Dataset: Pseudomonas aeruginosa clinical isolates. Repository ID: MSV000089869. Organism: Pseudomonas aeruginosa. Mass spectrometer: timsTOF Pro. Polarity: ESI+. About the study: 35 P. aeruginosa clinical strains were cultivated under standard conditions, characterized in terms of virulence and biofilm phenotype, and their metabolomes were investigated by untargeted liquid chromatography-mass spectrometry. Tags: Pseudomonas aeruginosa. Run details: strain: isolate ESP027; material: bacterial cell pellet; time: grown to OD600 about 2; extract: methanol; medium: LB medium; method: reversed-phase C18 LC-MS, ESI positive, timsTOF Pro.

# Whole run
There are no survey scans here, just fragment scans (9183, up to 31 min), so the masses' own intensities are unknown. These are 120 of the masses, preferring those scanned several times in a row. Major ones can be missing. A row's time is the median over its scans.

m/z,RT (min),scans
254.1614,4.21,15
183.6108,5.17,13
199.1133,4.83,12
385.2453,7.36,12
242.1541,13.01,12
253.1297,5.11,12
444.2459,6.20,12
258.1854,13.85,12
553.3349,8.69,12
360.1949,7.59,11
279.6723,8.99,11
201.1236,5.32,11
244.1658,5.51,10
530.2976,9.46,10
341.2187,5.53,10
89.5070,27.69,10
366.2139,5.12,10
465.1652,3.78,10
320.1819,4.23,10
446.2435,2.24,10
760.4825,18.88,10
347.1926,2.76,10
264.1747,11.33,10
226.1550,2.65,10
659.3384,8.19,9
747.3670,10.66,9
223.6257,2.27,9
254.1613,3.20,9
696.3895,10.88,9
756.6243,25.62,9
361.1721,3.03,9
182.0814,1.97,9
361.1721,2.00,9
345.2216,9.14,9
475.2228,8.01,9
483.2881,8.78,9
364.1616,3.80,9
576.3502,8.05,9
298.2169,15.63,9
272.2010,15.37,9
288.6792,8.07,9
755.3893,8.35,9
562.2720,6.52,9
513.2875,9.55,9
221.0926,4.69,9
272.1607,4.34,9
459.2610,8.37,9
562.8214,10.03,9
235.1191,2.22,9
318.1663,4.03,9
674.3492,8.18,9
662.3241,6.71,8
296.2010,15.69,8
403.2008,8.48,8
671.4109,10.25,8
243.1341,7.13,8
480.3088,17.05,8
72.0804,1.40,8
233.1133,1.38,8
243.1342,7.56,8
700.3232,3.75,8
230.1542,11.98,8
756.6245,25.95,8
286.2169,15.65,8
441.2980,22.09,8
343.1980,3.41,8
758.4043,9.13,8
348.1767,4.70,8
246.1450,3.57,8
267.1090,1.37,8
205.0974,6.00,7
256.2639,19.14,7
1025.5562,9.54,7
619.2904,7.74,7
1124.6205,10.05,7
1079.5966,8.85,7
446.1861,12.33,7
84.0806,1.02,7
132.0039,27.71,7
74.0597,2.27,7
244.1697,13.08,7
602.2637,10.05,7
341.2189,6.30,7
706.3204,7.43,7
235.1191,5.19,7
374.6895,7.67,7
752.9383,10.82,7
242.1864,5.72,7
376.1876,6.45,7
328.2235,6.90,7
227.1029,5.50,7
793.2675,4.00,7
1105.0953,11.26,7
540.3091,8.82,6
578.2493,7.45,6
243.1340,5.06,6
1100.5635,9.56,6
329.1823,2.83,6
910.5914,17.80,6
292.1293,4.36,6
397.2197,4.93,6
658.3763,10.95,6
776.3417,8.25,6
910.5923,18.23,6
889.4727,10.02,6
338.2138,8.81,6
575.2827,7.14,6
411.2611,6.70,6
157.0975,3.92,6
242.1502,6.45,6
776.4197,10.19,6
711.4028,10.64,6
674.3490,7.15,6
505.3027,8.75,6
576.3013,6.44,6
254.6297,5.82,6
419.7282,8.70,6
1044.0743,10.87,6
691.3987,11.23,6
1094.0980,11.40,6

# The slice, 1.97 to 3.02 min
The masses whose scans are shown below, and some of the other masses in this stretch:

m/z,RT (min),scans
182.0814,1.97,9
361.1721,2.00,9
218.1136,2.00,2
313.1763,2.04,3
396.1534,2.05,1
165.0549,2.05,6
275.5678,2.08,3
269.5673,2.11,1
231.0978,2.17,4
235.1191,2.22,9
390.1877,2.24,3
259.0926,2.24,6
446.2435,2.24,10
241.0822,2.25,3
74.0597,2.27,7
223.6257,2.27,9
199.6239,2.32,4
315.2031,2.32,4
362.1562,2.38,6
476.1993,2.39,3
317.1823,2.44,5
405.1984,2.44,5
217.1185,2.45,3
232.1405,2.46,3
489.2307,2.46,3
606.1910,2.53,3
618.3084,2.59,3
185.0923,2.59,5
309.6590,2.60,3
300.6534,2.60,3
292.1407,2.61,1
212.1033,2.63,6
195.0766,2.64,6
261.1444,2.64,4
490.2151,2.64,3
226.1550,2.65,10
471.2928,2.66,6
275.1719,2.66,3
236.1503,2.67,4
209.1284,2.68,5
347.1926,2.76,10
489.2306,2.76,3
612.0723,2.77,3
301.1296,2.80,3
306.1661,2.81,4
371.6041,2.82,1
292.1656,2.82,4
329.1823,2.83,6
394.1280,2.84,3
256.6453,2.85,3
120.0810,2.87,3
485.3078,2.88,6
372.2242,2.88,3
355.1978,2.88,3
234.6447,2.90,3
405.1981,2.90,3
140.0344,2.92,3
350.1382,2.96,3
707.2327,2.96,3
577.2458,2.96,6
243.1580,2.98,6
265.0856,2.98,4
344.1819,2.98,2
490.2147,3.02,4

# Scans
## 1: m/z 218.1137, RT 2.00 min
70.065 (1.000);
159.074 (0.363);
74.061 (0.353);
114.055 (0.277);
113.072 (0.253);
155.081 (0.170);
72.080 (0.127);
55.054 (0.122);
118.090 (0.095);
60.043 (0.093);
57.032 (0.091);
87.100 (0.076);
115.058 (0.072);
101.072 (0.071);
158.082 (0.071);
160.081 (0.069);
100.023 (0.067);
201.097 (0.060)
[M+H]+ of C8H15N3O4; best candidate, uncertain: Acetylcitrulline, CC(=O)NC(CCCNC(N)=O)C(=O)O. Estimated probability 0.58.
Fragment ions: m/z 55.054 C4H7+ (C4H9N3O4 lost) | m/z 70.065 C4H8N+ (C4H8N2O4 lost) | m/z 72.080 C4H10N+ (C4H6N2O4 lost) | m/z 74.061 C3H8NO+ (C5H8N2O3 lost) | m/z 101.072 C4H9N2O+ (C4H7NO3 lost) | m/z 114.055 C5H8NO2+ (C3H8N2O2 lost) | m/z 155.081 C7H11N2O2+ (CH5NO2 lost) | m/z 158.082 C7H12NO3+ (CH4N2O lost)
Chance of each structure for C8H15N3O4 [M+H]+: 0.58 Acetylcitrulline, CC(=O)NC(CCCNC(N)=O)C(=O)O | 0.42 none of these

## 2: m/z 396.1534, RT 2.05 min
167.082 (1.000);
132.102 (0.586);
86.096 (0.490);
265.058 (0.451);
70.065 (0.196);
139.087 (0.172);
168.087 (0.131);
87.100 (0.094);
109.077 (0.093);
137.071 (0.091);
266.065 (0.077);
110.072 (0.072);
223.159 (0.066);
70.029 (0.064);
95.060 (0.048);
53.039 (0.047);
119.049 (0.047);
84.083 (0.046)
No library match. Tentative formulas, best first: C14H27N3O8P+ 0.30. Low-mass fragments fit 139.087 C7H11N2O+, 132.102 C6H14NO2+, 86.096 C5H12N+, 70.065 C4H8N+, 70.029 C3H4NO+.

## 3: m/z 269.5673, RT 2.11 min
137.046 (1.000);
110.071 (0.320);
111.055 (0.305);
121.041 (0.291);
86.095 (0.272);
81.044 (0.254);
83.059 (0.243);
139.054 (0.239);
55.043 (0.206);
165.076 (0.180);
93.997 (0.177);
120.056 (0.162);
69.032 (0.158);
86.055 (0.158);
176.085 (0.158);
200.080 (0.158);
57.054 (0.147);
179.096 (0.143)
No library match. No formula scored well.

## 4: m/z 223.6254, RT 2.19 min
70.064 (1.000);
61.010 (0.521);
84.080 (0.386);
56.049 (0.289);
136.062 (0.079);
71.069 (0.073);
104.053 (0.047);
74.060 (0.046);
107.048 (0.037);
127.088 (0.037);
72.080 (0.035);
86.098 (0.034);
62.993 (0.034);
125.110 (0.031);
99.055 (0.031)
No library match. No formula scored well.

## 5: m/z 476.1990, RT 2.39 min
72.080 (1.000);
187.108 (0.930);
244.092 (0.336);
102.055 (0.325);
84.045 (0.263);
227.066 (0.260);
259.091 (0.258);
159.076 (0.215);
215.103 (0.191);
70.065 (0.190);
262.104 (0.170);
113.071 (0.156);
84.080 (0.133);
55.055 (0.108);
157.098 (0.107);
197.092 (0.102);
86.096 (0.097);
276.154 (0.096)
Ion C18H30N5O10+, likely [M+H]+ of C18H29N5O10; structure open. This scan alone may not settle the call. Estimated probability 0.91.
Fragment ions: m/z 55.055 C4H7+ | m/z 70.065 C4H8N+ | m/z 72.080 C4H10N+ | m/z 84.045 C4H6NO+ | m/z 84.080 C5H10N+ | m/z 86.096 C5H12N+ | m/z 102.055 C4H8NO2+ | m/z 113.071 C5H9N2O+ | m/z 157.098 C7H13N2O2+ | m/z 159.076 C6H11N2O3+ | m/z 187.108 C8H15N2O3+ | m/z 197.092 C9H13N2O3+ | m/z 215.103 C9H15N2O4+ | m/z 227.066 C9H11N2O5+ | m/z 259.091 C8H13N5O5+• | m/z 262.104 C9H16N3O6+
Chance of each structure for C18H29N5O10 [M+H]+: 0.16 CC(C)C(NC(=O)C(N)CC(=O)O)C(=O)NC(CCC(=O)O)C(=O)NC(CC(N)=O)C(=O)O (in silico) | 0.84 none of these

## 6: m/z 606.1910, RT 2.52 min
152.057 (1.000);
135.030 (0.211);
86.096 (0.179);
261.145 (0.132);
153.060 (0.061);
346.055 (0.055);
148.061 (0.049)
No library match. No formula scored well. Low-mass fragments fit 135.030 C5H3N4O+, 86.096 C5H12N+.

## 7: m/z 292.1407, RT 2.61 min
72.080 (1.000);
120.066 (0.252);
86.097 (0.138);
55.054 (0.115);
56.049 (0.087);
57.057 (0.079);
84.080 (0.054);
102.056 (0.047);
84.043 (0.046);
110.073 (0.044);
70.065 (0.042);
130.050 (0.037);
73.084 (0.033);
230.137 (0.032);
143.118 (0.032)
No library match. No formula scored well. Low-mass fragments fit 120.066 C4H10NO3+, 86.097 C5H12N+, 84.080 C5H10N+, 72.080 C4H10N+, 56.049 C3H6N+, 55.054 C4H7+.

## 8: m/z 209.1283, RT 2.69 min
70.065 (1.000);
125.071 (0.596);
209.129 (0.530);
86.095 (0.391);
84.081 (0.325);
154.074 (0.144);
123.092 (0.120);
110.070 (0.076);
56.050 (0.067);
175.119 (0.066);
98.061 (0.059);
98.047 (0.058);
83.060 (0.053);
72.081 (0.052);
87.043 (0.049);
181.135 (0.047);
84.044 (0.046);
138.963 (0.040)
The ion is C11H17N2O2+. Estimated probability 0.99.
Fragment ions: m/z 56.050 C3H6N+ (C8H11NO2 lost) | m/z 70.065 C4H8N+ (C7H9NO2 lost) | m/z 72.081 C4H10N+ (C7H7NO2 lost) | m/z 83.060 C4H7N2+ (C7H10O2 lost) | m/z 84.044 C4H6NO+ (C7H11NO lost) | m/z 84.081 C5H10N+ (C6H7NO2 lost) | m/z 87.043 C4H7O2+ (C7H10N2 lost) | m/z 98.061 C5H8NO+ (C6H9NO lost) | m/z 123.092 C7H11N2+ (C4H6O2 lost) | m/z 125.071 C6H9N2O+ (C5H8O lost) | m/z 154.074 C7H10N2O2+• | m/z 209.129 C11H17N2O2+ (precursor)

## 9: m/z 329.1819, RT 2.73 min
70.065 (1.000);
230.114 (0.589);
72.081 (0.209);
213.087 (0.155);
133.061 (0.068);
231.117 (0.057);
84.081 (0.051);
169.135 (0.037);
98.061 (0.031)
[M+H]+ of C14H24N4O5; a weak lead is Val-Pro-Asn, CC(C)C(N)C(=O)N1CCCC1C(=O)NC(CC(N)=O)C(=O)O or something close to it. Estimated probability 0.52.
Fragment ions: m/z 70.065 C4H8N+ | m/z 72.081 C4H10N+ | m/z 84.081 C5H10N+ | m/z 133.061 C4H9N2O3+ (C10H16N2O2 lost) | m/z 213.087 C9H13N2O4+ (C5H12N2O lost) | m/z 230.114 C9H16N3O4+ (C5H9NO lost)

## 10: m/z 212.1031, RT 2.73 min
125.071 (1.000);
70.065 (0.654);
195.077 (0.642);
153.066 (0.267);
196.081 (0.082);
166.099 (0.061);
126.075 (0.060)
Ion C9H14N3O3+, likely [M+H]+ of C9H13N3O3; structure open. Estimated probability 0.97.
Fragment ions: m/z 70.065 C4H8N+ (C5H6N2O3 lost) | m/z 125.071 C6H9N2O+ (C3H5NO2 lost) | m/z 153.066 C7H9N2O2+ (C2H5NO lost) | m/z 166.099 C8H12N3O+ (CH2O2 lost) | m/z 195.077 C9H11N2O3+ (NH3 lost)
Chance of each structure for C9H13N3O3 [M+H]+: 0.12 NC(=O)CC1NC(=O)C2CCCN2C1=O (in silico) | 0.88 none of these

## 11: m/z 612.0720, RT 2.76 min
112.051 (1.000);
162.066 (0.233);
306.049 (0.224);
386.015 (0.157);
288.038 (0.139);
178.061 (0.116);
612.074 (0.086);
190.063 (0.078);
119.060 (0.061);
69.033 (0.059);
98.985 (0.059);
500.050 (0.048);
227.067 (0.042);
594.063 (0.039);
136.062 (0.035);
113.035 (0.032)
Ion C18H24N5O15P2+, likely [M+H]+ of C18H23N5O15P2; structure open. Estimated probability 0.94.
Fragment ions: m/z 98.985 H4O4P+ | m/z 112.051 C4H6N3O+ | m/z 119.060 C7H7N2+ | m/z 162.066 C8H8N3O+ | m/z 178.061 C8H8N3O2+ | m/z 190.063 C7H13NO3P+ | m/z 227.067 C9H11N2O5+ | m/z 288.038 C9H11N3O6P+ | m/z 306.049 C9H13N3O7P+ | m/z 612.074 C18H24N5O15P2+ (precursor)
Chance of each structure for C18H23N5O15P2 [M+H]+: 0.11 Nc1ccn(C2OC3COP(=O)(O)OC4C(COP(=O)(O)OC3C2O)OC(n2ccc(=O)[nH]c2=O)C4O)c(=O)n1 | 0.06 Nc1ccn(C2OC(COP(=O)(O)OC3C(CO)OC(n4ccc(=O)[nH]c4=O)C3O)C3OP(=O)(O)OC32)c(=O)n1 (in silico) | 0.83 none of these

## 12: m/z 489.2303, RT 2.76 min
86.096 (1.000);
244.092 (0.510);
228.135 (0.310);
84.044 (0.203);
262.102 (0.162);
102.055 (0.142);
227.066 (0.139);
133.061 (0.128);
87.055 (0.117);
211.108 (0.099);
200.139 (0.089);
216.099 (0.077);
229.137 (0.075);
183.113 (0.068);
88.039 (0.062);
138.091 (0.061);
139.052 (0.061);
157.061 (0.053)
Ion C19H33N6O9+, likely [M+H]+ of C19H32N6O9; structure open. Estimated probability 0.99.
Fragment ions: m/z 84.044 C4H6NO+ | m/z 86.096 C5H12N+ | m/z 87.055 C3H7N2O+ | m/z 88.039 C3H6NO2+ | m/z 102.055 C4H8NO2+ | m/z 133.061 C4H9N2O3+ | m/z 157.061 C6H9N2O3+ | m/z 183.113 C9H15N2O2+ | m/z 200.139 C9H18N3O2+ | m/z 211.108 C10H15N2O3+ | m/z 216.099 C8H14N3O4+ | m/z 227.066 C9H11N2O5+ | m/z 228.135 C10H18N3O3+ | m/z 244.092 C9H14N3O5+ | m/z 262.102 C7H14N6O5+•
Chance of each structure for C19H32N6O9 [M+H]+: 0.09 CC(C)CC(N)C(=O)NC(CC(N)=O)C(=O)NC(CCC(=O)O)C(=O)NC(CC(N)=O)C(=O)O (in silico) | 0.04 CCC(C)C(N)C(=O)NC(CC(N)=O)C(=O)NC(CCC(=O)O)C(=O)NC(CC(N)=O)C(=O)O (in silico) | 0.87 none of these

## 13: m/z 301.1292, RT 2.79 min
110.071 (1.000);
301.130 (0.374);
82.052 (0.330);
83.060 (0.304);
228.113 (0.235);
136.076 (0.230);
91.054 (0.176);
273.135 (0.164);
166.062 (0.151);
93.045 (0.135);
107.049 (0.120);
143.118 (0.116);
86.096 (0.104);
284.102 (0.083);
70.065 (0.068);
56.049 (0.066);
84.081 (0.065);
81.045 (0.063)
Ion C15H17N4O3+, likely [M+H]+ of C15H16N4O3; structure open. Estimated probability 0.90.
Fragment ions: m/z 56.049 C3H6N+ | m/z 70.065 C4H8N+ | m/z 81.045 C4H5N2+ | m/z 83.060 C4H7N2+ | m/z 84.081 C5H10N+ | m/z 86.096 C5H12N+ | m/z 91.054 C7H7+ | m/z 93.045 C5H5N2+ | m/z 107.049 C7H7O+ (C8H10N4O2 lost) | m/z 110.071 C5H8N3+ (C10H9NO3 lost) | m/z 136.076 C8H10NO+ (C7H7N3O2 lost) | m/z 166.062 C7H8N3O2+ (C8H9NO lost) | m/z 228.113 C13H14N3O+ (C2H3NO2 lost) | m/z 273.135 C14H17N4O2+ (CO lost) | m/z 301.130 C15H17N4O3+ (precursor)
Chance of each structure: 0.19 O=C1NC(Cc2cnc[nH]2)C(=O)NC1Cc1ccc(O)cc1 as [M+H]+ (in silico) | 0.05 YH dipeptide, NC(Cc1ccc(O)cc1)C(=O)NC(Cc1cnc[nH]1)C(=O)O as [M+H-H2O]+ | 0.76 none of these

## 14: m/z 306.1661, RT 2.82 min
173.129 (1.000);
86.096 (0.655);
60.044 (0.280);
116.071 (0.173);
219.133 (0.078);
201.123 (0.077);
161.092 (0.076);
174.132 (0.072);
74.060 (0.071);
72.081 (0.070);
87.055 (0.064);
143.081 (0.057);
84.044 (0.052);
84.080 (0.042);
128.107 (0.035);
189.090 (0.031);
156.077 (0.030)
The ion is C12H24N3O6+. May be an in-source fragment. Estimated probability 1.00.
Fragment ions: m/z 60.044 C2H6NO+ | m/z 72.081 C4H10N+ | m/z 74.060 C3H8NO+ | m/z 84.044 C4H6NO+ | m/z 84.080 C5H10N+ | m/z 86.096 C5H12N+ | m/z 87.055 C3H7N2O+ | m/z 116.071 C5H10NO2+ (C7H14N2O4 lost) | m/z 161.092 C6H13N2O3+ (C6H11NO3 lost) | m/z 173.129 C8H17N2O2+ (C4H7NO4 lost) | m/z 201.123 C9H17N2O3+ (C3H7NO3 lost) | m/z 219.133 C9H19N2O4+ (C3H5NO2 lost)

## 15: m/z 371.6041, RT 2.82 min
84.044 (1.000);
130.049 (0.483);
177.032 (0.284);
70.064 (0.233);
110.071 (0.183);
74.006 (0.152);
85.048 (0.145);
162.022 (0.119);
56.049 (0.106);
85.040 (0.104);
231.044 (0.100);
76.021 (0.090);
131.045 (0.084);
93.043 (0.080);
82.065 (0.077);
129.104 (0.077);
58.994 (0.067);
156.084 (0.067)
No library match. No formula scored well. Low-mass fragments fit 130.049 C5H8NO3+, 110.071 C5H8N3+, 85.040 C3H5N2O+, 84.044 C4H6NO+, 82.065 C5H8N+, 56.049 C3H6N+.

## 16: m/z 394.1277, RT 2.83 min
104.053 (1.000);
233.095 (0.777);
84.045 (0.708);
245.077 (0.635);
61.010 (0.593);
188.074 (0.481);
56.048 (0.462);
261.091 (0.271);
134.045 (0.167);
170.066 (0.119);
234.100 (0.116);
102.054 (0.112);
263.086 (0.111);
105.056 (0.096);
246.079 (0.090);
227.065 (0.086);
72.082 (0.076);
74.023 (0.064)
Ion C14H24N3O8S+, likely [M+H]+ of C14H23N3O8S; structure open. Estimated probability 0.98.
Fragment ions: m/z 61.010 C2H5S+ | m/z 74.023 C2H4NO2+ | m/z 84.045 C4H6NO+ | m/z 104.053 C4H10NS+ | m/z 134.045 C4H8NO4+ | m/z 170.066 C4H12NO6+ | m/z 188.074 C8H14NO2S+ | m/z 233.095 C9H17N2O3S+ (C5H7NO5 lost) | m/z 245.077 C9H13N2O6+ (C5H11NO2S lost) | m/z 261.091 C10H17N2O4S+ (C4H7NO4 lost)
Chance of each structure for C14H23N3O8S [M+H]+: 0.47 Met-Glu-Asp, CSCCC(N)C(=O)NC(CCC(=O)O)C(=O)NC(CC(=O)O)C(=O)O | 0.53 none of these

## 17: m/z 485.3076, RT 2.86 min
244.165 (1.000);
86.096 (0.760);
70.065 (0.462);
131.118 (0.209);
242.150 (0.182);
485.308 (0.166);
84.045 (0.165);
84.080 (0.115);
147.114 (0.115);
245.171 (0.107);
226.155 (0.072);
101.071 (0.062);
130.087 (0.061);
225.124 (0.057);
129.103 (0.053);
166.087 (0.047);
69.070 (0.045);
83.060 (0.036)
The ion is C22H41N6O6+. Estimated probability 1.00. Class: Polypeptides.
Fragment ions: m/z 69.070 C5H9+ | m/z 70.065 C4H8N+ | m/z 84.045 C4H6NO+ | m/z 84.080 C5H10N+ | m/z 86.096 C5H12N+ | m/z 101.071 C4H9N2O+ | m/z 129.103 C6H13N2O+ | m/z 130.087 C6H12NO2+ | m/z 131.118 C6H15N2O+ | m/z 147.114 C6H15N2O2+ | m/z 166.087 C9H12NO2+ | m/z 225.124 C11H17N2O3+ | m/z 226.155 C11H20N3O2+ | m/z 242.150 C11H20N3O3+ | m/z 244.165 C11H22N3O3+ | m/z 485.308 C22H41N6O6+ (precursor)

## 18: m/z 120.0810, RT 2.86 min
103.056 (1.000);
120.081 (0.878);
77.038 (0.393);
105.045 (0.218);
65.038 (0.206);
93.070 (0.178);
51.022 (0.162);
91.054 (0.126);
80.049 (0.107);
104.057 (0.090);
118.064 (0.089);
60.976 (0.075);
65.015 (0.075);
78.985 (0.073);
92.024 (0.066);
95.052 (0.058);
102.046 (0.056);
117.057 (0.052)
The ion is C8H10N+. This scan alone may not settle the call.

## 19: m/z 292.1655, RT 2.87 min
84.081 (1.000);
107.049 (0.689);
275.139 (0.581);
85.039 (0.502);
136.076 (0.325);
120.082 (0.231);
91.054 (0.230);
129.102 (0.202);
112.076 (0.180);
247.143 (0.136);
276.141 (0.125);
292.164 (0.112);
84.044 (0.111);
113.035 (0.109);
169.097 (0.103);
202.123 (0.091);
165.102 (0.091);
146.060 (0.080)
The ion is C15H22N3O3+. Estimated probability 0.99. Class: Carboxylic acids and derivatives.
Fragment ions: m/z 84.044 C4H6NO+ | m/z 84.081 C5H10N+ | m/z 85.039 C3H5N2O+ | m/z 91.054 C7H7+ | m/z 107.049 C7H7O+ (C8H15N3O2 lost) | m/z 112.076 C6H10NO+ (C9H12N2O2 lost) | m/z 113.035 C4H5N2O2+ (C11H17NO lost) | m/z 120.082 C8H10N+ (C7H12N2O3 lost) | m/z 129.102 C6H13N2O+ (C9H9NO2 lost) | m/z 136.076 C8H10NO+ (C7H12N2O2 lost) | m/z 146.060 C9H8NO+ (C6H14N2O2 lost) | m/z 165.102 C9H13N2O+ (C6H9NO2 lost) | m/z 169.097 C8H13N2O2+ (C7H9NO lost) | m/z 202.123 C13H16NO+ (C2H6N2O2 lost) | m/z 275.139 C15H19N2O3+ (NH3 lost) | m/z 292.164 C15H22N3O3+ (precursor)

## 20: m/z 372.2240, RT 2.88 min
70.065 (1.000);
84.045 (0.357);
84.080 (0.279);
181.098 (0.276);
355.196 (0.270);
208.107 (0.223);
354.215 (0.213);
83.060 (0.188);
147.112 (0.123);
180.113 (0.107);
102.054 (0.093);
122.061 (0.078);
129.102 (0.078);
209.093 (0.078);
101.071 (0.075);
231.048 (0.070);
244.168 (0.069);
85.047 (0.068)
Ion C16H30N5O5+, likely [M+H]+ of C16H29N5O5; structure open. Estimated probability 0.97.
Fragment ions: m/z 70.065 C4H8N+ | m/z 83.060 C4H7N2+ | m/z 84.045 C4H6NO+ | m/z 84.080 C5H10N+ | m/z 101.071 C4H9N2O+ | m/z 102.054 C4H8NO2+ | m/z 122.061 C7H8NO+ | m/z 129.102 C6H13N2O+ | m/z 180.113 C9H14N3O+ (C7H16N2O4 lost) | m/z 354.215 C16H28N5O4+ (H2O lost)
Chance of each structure for C16H29N5O5 [M+H]+: 0.34 Gln-Pro-Lys, NCCCCC(NC(=O)C1CCCN1C(=O)C(N)CCC(N)=O)C(=O)O | 0.66 none of these

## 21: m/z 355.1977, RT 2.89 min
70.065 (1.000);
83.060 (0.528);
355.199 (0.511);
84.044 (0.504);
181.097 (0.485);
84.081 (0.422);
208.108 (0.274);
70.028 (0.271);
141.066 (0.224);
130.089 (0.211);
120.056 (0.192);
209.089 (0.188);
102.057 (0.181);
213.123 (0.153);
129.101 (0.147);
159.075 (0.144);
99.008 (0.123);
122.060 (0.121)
Appears at about the same time as scan 20, and the two masses fit one molecule, C16H29N5O5, as [M+H]+ there and [M+H-NH3]+ here. Without that clue: Likely PyroGlu-Pro-Lys, NCCCCC(NC(=O)C1CCCN1C(=O)C1CCC(=O)N1)C(=O)O or a close isomer (C16H26N4O5, [M+H]+). Estimated probability 0.82.
Fragment ions: m/z 70.028 C3H4NO+ | m/z 70.065 C4H8N+ | m/z 83.060 C4H7N2+ | m/z 84.044 C4H6NO+ | m/z 84.081 C5H10N+ | m/z 99.008 C4H3O3+ | m/z 120.056 C6H6N3+ | m/z 122.060 C7H8NO+ | m/z 141.066 C6H9N2O2+ | m/z 181.097 C9H13N2O2+ (C7H14N2O3 lost) | m/z 208.108 C10H14N3O2+ (C6H13NO3 lost) | m/z 209.089 C5H13N4O5+ (C11H14 lost) | m/z 355.199 C16H27N4O5+ (precursor)
Chance of each structure for C16H26N4O5 [M+H]+: 0.27 PyroGlu-Pro-Lys, NCCCCC(NC(=O)C1CCCN1C(=O)C1CCC(=O)N1)C(=O)O | 0.73 none of these

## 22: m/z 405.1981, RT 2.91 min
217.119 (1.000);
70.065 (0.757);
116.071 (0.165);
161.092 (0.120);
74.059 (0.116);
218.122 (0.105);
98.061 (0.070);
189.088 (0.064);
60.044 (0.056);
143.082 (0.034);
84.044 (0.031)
Ion C16H29N4O8+, likely [M+H]+ of C16H28N4O8; structure open. Estimated probability 1.00.
Fragment ions: m/z 60.044 C2H6NO+ | m/z 70.065 C4H8N+ | m/z 74.059 C3H8NO+ | m/z 98.061 C5H8NO+ | m/z 116.071 C5H10NO2+ | m/z 161.092 C6H13N2O3+ | m/z 189.088 C7H13N2O4+ | m/z 217.119 C9H17N2O4+ (C7H12N2O4 lost)
Chance of each structure for C16H28N4O8 [M+H]+: 0.18 CC(O)C(NC(=O)C1CCCN1C(=O)C(NC(=O)C(N)CO)C(C)O)C(=O)O (in silico) | 0.82 none of these

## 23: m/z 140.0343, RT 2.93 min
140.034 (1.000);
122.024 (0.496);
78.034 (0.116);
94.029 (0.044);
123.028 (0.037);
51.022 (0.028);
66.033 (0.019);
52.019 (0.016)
Level 2: 6-hydroxynicotinate | C6H5NO3 | [M+H]+ | O=C(O)c1ccc(O)nc1.
Fragment ions: m/z 52.019 C3H2N+ (C3H4O3 lost) | m/z 66.033 C4H4N+ (C2H2O3 lost) | m/z 78.034 C5H4N+ (CH2O3 lost) | m/z 94.029 C5H4NO+ (CH2O2 lost) | m/z 122.024 C6H4NO2+ (H2O lost) | m/z 140.034 C6H6NO3+ (precursor)

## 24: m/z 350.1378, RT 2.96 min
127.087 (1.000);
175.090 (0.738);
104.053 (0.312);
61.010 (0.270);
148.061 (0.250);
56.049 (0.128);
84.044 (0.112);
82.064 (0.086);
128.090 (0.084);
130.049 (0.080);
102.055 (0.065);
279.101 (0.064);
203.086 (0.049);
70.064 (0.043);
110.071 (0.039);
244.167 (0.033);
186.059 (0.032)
Ion C13H24N3O6S+, likely [M+H]+ of C13H23N3O6S; structure open. Estimated probability 0.99.
Fragment ions: m/z 56.049 C3H6N+ | m/z 61.010 C2H5S+ | m/z 70.064 C4H8N+ | m/z 84.044 C4H6NO+ | m/z 102.055 C4H8NO2+ | m/z 104.053 C4H10NS+ | m/z 127.087 C6H11N2O+ | m/z 130.049 C5H8NO3+ | m/z 148.061 C5H10NO4+ | m/z 175.090 C7H15N2OS+ (C6H9NO5 lost) | m/z 203.086 C8H15N2O2S+ (C5H9NO4 lost) | m/z 279.101 C10H19N2O5S+ (C3H5NO lost)
Chance of each structure for C13H23N3O6S [M+H]+: 0.44 Ala-Met-Glu, CSCCC(NC(=O)C(C)N)C(=O)NC(CCC(=O)O)C(=O)O | 0.56 none of these

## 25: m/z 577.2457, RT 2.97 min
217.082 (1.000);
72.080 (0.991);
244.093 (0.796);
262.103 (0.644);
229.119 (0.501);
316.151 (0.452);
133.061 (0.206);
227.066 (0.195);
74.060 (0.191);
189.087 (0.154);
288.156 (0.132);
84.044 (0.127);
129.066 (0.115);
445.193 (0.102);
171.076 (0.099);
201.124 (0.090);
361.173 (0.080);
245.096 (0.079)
Ion C22H37N6O12+, likely [M+H]+ of C22H36N6O12; structure open. Estimated probability 0.90.
Fragment ions: m/z 72.080 C4H10N+ | m/z 74.060 C3H8NO+ | m/z 84.044 C4H6NO+ | m/z 129.066 C5H9N2O2+ | m/z 133.061 C4H9N2O3+ | m/z 171.076 C7H11N2O3+ | m/z 189.087 C7H13N2O4+ | m/z 201.124 C9H17N2O3+ | m/z 217.082 C8H13N2O5+ | m/z 227.066 C9H11N2O5+ | m/z 229.119 C10H17N2O4+ | m/z 244.093 C9H14N3O5+ | m/z 262.103 C9H16N3O6+ | m/z 288.156 C12H22N3O5+ | m/z 316.151 C13H22N3O6+ | m/z 361.173 C14H25N4O7+ | m/z 445.193 C18H29N4O9+ (C4H8N2O3 lost)
Chance of each structure for C22H36N6O12 [M+H]+: 0.10 CC(C)C(NC(=O)C(CC(=O)O)NC(=O)C(N)C(C)O)C(=O)NC(CCC(=O)O)C(=O)NC(CC(N)=O)C(=O)O (in silico) | 0.90 none of these

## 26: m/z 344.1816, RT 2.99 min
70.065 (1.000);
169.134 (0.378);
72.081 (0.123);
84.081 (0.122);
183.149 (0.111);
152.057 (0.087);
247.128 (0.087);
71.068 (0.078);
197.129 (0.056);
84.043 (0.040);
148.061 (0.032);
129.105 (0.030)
[M+H]+ of C15H25N3O6; a weak lead is Pro-Val-Glu, CC(C)C(NC(=O)C1CCCN1)C(=O)NC(CCC(=O)O)C(=O)O or something close to it. Estimated probability 0.70.
Fragment ions: m/z 70.065 C4H8N+ | m/z 72.081 C4H10N+ | m/z 84.081 C5H10N+ | m/z 169.134 C9H17N2O+ (C6H9NO5 lost) | m/z 183.149 C10H19N2O+ (C5H7NO5 lost) | m/z 197.129 C10H17N2O2+ (C5H9NO4 lost)

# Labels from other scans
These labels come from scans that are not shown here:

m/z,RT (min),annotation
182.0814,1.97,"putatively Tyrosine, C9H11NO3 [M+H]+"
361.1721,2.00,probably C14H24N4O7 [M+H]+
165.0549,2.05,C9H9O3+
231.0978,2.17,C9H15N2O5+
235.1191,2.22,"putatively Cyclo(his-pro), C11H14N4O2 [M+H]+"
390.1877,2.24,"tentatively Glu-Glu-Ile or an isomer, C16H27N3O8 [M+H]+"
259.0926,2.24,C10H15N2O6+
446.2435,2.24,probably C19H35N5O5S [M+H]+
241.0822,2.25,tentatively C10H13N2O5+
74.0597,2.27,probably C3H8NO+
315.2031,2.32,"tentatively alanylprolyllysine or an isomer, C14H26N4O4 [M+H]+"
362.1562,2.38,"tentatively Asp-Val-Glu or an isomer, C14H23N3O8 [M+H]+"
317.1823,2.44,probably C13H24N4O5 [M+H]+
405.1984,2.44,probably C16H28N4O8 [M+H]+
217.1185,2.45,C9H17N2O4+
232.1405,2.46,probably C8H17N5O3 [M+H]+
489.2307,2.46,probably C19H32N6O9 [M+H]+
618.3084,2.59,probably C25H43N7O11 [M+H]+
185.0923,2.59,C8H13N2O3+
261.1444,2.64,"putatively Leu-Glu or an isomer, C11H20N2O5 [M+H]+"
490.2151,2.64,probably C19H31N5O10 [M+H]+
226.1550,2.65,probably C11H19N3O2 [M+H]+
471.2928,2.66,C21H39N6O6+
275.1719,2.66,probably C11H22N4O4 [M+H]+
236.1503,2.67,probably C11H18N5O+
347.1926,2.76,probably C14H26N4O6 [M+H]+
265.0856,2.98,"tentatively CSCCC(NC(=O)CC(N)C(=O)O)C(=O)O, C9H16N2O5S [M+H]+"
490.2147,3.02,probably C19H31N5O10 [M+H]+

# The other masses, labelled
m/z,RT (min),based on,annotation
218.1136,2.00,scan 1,"tentatively Acetylcitrulline, C8H15N3O4 [M+H]+"
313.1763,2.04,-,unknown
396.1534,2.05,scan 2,unknown
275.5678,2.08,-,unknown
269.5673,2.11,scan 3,unknown
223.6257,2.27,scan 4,unknown
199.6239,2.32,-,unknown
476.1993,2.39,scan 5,probably C18H29N5O10 [M+H]+
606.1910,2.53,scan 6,unknown
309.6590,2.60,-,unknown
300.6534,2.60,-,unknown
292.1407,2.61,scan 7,unknown
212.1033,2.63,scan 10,probably C9H13N3O3 [M+H]+
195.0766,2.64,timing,probably [M+H-NH3]+ of the molecule that gives 212.1033 (C9H13N3O3)
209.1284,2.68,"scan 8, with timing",probably [M+H-NH3]+ of the molecule that gives 226.1550 (C11H19N3O2)
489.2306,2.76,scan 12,probably C19H32N6O9 [M+H]+
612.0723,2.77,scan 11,probably C18H23N5O15P2 [M+H]+
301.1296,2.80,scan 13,probably C15H16N4O3 [M+H]+
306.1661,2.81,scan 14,C12H24N3O6+
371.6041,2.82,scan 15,unknown
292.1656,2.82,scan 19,C15H22N3O3+
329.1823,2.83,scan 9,"tentatively Val-Pro-Asn or an isomer, C14H24N4O5 [M+H]+"
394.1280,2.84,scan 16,probably C14H23N3O8S [M+H]+
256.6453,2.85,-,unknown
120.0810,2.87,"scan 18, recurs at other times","probably C8H10N+ (perhaps background, or a peak's tail)"
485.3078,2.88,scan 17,C22H41N6O6+
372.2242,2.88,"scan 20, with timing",probably [M+NH4]+ of the molecule that gives 355.1978 (likely PyroGlu-Pro-Lys or an isomer)
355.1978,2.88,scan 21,"likely PyroGlu-Pro-Lys or an isomer, C16H26N4O5 [M+H]+"
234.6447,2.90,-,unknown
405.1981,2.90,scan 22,probably C16H28N4O8 [M+H]+
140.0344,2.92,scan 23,"putatively 6-hydroxynicotinate, C6H5NO3 [M+H]+"
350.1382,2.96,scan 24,probably C13H23N3O6S [M+H]+
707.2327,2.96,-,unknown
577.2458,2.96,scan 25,probably C22H36N6O12 [M+H]+
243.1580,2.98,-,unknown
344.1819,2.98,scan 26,"tentatively Pro-Val-Glu or an isomer, C15H25N3O6 [M+H]+"

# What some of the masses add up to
- At 2.63 min, 2 masses probably come from one molecule, C9H13N3O3: 212.1033 [M+H]+ and 195.0766 [M+H-NH3]+.
- At 2.65 min, 2 masses probably come from one molecule, C11H19N3O2: 226.1550 [M+H]+ and 209.1284 [M+H-NH3]+.
- At 2.88 min, 2 masses probably come from one molecule, likely PyroGlu-Pro-Lys or an isomer (C16H26N4O5): 355.1978 [M+H]+ and 372.2242 [M+NH4]+.